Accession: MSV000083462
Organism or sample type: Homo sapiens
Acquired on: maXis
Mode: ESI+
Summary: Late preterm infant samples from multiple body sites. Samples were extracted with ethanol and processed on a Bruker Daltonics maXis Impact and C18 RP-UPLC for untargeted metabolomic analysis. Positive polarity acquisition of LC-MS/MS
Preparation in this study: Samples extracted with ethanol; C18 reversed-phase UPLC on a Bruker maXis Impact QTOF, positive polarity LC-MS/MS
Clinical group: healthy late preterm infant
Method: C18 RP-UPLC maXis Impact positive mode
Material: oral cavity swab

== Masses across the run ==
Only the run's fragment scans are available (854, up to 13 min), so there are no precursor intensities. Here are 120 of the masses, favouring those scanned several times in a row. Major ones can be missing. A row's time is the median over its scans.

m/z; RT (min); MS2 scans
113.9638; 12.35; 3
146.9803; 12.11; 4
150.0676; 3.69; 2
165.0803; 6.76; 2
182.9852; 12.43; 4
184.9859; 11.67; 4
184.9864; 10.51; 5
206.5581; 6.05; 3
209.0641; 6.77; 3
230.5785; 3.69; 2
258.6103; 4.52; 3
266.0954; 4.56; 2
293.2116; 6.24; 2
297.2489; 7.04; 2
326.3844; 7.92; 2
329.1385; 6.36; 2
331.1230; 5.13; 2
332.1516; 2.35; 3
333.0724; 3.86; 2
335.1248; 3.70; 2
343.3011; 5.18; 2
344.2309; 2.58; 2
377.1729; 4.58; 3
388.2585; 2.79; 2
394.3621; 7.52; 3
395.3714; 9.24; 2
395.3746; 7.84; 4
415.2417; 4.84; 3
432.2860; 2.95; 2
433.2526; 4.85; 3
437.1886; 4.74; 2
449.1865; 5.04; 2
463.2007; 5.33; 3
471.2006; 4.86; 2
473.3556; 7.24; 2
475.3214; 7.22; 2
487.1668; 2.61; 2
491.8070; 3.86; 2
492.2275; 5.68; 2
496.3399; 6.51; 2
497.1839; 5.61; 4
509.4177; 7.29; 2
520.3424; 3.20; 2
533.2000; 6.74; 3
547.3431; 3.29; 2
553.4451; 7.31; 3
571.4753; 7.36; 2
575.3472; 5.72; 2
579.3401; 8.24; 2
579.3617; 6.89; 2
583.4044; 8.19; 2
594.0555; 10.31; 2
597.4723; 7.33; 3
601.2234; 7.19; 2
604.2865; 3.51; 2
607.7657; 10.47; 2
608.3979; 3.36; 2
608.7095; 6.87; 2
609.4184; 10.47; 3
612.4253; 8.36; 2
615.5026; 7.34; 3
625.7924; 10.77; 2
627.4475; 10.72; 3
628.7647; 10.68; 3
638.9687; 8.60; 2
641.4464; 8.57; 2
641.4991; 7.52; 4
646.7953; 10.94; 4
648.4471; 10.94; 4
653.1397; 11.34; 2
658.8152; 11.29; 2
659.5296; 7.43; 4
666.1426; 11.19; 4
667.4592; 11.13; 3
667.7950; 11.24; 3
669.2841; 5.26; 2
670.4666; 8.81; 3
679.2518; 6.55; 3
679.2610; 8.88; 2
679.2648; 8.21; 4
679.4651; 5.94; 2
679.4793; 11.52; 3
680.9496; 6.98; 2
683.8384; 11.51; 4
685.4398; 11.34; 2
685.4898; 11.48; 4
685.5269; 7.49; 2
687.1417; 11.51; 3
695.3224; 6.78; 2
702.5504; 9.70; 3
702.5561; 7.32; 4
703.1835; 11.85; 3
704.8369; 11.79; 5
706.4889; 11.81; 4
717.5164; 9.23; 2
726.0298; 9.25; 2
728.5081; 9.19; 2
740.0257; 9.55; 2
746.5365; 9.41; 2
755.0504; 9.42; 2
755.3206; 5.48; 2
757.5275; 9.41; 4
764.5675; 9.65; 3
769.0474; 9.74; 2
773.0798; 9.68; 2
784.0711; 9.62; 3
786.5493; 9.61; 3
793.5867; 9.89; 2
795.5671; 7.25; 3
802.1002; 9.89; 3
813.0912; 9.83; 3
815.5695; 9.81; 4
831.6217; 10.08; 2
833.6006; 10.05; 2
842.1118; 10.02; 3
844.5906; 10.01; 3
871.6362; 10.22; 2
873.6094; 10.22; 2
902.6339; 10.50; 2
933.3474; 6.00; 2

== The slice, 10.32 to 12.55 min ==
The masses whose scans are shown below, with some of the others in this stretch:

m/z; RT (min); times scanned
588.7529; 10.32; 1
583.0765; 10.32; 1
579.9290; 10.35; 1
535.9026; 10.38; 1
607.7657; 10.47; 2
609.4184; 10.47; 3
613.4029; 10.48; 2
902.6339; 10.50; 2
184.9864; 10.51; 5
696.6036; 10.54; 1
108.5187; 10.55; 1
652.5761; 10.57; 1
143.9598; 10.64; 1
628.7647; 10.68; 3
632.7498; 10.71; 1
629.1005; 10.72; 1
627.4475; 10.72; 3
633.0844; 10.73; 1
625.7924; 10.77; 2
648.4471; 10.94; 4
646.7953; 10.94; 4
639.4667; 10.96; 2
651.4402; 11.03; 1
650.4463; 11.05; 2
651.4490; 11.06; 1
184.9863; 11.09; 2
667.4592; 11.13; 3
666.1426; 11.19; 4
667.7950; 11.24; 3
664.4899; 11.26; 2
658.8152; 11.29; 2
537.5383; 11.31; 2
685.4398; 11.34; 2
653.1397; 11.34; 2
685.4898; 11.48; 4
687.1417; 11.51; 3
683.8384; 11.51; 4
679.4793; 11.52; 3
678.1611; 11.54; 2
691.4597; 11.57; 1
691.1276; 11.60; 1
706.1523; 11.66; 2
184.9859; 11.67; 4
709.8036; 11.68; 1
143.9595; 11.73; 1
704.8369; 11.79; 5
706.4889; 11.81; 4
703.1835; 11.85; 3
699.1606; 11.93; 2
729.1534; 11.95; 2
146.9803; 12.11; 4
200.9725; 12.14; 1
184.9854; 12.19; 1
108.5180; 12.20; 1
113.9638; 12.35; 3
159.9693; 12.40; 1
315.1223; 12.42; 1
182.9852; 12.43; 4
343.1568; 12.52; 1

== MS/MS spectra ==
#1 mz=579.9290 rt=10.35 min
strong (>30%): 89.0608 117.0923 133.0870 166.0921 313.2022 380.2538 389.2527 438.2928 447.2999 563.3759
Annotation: Fragments with one fitting formula: 89.0608 C4H9O2+. Possible markers: 89.0608 (polyethylene glycol unit).

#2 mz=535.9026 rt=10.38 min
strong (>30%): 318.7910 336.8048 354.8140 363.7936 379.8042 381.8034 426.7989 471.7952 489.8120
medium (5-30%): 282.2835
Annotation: Likely inorganic or metal-containing ion.

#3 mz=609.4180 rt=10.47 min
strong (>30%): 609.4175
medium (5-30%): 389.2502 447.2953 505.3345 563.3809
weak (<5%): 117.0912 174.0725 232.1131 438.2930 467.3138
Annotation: Losses from the precursor: C2H6O to 563.3809.

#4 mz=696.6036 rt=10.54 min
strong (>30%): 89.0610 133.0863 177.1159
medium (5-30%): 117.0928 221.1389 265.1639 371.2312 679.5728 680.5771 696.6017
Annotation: Tentative composition C38H82NO9+. Likely class: Organooxygen compounds.
Annotated peaks: 696.6017 precursor; 679.5728 C38H79O9+; 265.1639 C12H25O6+; 117.0928 C6H13O2+

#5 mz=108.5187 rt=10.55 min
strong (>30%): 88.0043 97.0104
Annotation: Likely inorganic or metal-containing ion. This scan alone may not settle the call.

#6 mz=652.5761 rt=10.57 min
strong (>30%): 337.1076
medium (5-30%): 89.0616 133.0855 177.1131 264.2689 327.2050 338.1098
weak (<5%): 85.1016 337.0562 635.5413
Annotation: Likely formula C36H74O8 ([M+NH4]+, ion C36H78NO8+).

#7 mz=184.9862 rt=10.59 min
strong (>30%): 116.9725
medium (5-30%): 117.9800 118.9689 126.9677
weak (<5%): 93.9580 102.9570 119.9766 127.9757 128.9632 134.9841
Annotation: Likely inorganic or metal-containing ion.

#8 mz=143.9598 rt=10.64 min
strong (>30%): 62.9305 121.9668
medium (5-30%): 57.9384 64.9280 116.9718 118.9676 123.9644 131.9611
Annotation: Likely inorganic or metal-containing ion.

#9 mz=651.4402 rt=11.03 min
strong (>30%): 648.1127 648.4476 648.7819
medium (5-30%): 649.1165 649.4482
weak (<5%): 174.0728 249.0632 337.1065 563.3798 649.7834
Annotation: Tentative composition C35H65NaO7P+. Another ion of the same compound would help confirm this. Much of the strong signal is not assigned to this ion.

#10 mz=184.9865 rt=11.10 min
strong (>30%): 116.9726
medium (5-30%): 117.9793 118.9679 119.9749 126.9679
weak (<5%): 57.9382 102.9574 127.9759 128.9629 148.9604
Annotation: Likely inorganic or metal-containing ion.

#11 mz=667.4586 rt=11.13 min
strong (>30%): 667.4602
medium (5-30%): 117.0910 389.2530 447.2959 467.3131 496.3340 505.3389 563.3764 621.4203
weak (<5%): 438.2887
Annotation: Losses from the precursor: C2H6O to 621.4203.

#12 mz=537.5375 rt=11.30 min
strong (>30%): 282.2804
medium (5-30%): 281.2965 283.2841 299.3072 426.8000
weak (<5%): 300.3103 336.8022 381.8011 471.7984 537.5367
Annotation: Tentatively N-[2-(hexadecanoylamino)ethyl]hexadecanamide, CCCCCCCCCCCCCCCC(=O)NCCNC(=O)CCCCCCCCCCCCCCC or a related isomer (C34H68N2O2, [M+H]+).
Annotated peaks: 537.5367 precursor; 299.3072 C18H39N2O+; 282.2804 C18H36NO+; 281.2965 C18H37N2+

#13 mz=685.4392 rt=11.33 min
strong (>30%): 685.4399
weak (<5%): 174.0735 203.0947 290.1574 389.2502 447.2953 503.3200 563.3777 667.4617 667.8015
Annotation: Composition C42H63NaO4P+; not identified further. Another ion of the same compound would help confirm this.

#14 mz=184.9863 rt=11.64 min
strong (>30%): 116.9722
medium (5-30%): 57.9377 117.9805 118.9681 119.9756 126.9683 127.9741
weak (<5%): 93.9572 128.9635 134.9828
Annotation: Likely inorganic or metal-containing ion.

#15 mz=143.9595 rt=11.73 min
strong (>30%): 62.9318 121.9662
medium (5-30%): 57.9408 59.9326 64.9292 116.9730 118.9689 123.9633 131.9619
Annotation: Likely inorganic or metal-containing ion.

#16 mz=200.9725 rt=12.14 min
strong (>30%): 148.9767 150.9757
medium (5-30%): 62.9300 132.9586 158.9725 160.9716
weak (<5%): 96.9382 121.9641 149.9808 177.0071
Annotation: Likely inorganic or metal-containing ion.

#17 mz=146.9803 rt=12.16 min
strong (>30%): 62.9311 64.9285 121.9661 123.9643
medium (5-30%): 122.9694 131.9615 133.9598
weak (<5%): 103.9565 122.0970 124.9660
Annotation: Likely inorganic or metal-containing ion.

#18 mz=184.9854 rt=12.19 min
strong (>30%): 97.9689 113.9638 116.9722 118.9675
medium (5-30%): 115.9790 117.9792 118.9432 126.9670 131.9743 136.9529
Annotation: Likely inorganic or metal-containing ion.

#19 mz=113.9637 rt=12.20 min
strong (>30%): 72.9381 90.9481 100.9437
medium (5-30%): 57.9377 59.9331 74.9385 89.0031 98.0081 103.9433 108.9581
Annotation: Likely inorganic or metal-containing ion.

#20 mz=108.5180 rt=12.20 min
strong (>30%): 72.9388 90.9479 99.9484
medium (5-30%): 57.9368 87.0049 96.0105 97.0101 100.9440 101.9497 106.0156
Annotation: Likely inorganic or metal-containing ion. This scan alone may not settle the call.

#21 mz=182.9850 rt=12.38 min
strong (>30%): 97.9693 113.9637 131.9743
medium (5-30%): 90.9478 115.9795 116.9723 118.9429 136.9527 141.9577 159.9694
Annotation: Likely inorganic or metal-containing ion.

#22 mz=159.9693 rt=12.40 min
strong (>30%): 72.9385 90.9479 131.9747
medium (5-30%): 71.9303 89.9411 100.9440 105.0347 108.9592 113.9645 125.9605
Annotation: Likely inorganic or metal-containing ion.

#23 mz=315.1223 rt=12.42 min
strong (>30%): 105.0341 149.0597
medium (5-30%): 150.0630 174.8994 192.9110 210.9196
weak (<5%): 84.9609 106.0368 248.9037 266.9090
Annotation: Likely Diethylene glycol dibenzoate, O=C(OCCOCCOC(=O)c1ccccc1)c1ccccc1 (C18H18O5, [M+H]+). This scan alone may not settle the call.
Annotated peaks: 149.0597 C9H9O2+ (piece *CCOC(=O)c1ccccc1); 105.0341 C7H5O+ benzoyl
Candidates for C18H18O5 [M+H]+, with the chance of each: 71% Diethylene glycol dibenzoate, O=C(OCCOCCOC(=O)c1ccccc1)c1ccccc1; 29% something else

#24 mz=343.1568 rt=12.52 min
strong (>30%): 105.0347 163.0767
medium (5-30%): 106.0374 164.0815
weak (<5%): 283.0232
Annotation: Tentatively Di(propylene glycol) dibenzoate, CC(COCC(C)OC(=O)c1ccccc1)OC(=O)c1ccccc1 (C20H22O5, [M+H]+).
Annotated peaks: 163.0767 C10H11O2+; 105.0347 C7H5O+
Candidates for C20H22O5 [M+H]+, with the chance of each: 61% Di(propylene glycol) dibenzoate, CC(COCC(C)OC(=O)c1ccccc1)OC(=O)c1ccccc1; 11% 2-(2-benzoyloxypropoxy)propyl benzoate, CC(COC(=O)c1ccccc1)OCC(C)OC(=O)c1ccccc1; 10% 3-(3-benzoyloxypropoxy)propyl benzoate, O=C(OCCCOCCCOC(=O)c1ccccc1)c1ccccc1; 9% 2-(1-benzoyloxypropan-2-yloxy)propyl benzoate, CC(COC(=O)c1ccccc1)OC(C)COC(=O)c1ccccc1; 9% something else

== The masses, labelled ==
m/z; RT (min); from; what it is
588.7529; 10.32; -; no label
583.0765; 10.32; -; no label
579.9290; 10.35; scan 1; no label
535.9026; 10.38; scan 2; probably an inorganic or metal-containing ion
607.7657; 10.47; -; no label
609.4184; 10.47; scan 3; no label
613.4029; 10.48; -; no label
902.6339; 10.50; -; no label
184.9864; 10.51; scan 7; probably an inorganic or metal-containing ion
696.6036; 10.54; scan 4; tentatively C38H82NO9+
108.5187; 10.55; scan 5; probably an inorganic or metal-containing ion
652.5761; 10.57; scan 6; probably C36H74O8 [M+NH4]+
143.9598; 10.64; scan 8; probably an inorganic or metal-containing ion
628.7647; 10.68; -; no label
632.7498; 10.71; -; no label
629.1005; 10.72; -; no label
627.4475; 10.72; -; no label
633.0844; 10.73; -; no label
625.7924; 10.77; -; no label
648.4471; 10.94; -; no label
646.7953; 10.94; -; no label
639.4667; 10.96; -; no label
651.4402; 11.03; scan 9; tentatively C35H65NaO7P+ (the spectrum may be mixed)
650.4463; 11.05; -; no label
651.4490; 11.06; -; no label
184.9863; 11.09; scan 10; probably an inorganic or metal-containing ion
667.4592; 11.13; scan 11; no label
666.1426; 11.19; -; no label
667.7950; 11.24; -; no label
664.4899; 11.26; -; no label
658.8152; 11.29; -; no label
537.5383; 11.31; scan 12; tentatively N-[2-(hexadecanoylamino)ethyl]hexadecanamide or an isomer, C34H68N2O2 [M+H]+, usually a lab contaminant
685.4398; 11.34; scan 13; probably C42H63NaO4P+
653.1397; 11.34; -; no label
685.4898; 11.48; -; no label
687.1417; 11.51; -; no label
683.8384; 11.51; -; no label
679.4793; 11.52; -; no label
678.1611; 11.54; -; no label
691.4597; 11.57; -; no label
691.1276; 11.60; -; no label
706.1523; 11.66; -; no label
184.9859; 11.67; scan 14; probably an inorganic or metal-containing ion
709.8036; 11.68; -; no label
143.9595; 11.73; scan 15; probably an inorganic or metal-containing ion
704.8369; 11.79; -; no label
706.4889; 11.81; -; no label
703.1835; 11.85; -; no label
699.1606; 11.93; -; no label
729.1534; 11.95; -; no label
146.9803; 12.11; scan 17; probably an inorganic or metal-containing ion
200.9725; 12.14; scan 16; probably an inorganic or metal-containing ion
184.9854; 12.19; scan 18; probably an inorganic or metal-containing ion
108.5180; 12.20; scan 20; probably an inorganic or metal-containing ion
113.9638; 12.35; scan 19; probably an inorganic or metal-containing ion
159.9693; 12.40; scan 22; probably an inorganic or metal-containing ion
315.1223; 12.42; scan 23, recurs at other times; likely Diethylene glycol dibenzoate, C18H18O5 [M+H]+, usually a lab contaminant (perhaps background, or a peak's tail)
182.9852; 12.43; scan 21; probably an inorganic or metal-containing ion
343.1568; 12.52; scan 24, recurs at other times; tentatively Di(propylene glycol) dibenzoate, C20H22O5 [M+H]+, usually a lab contaminant (perhaps background, or a peak's tail)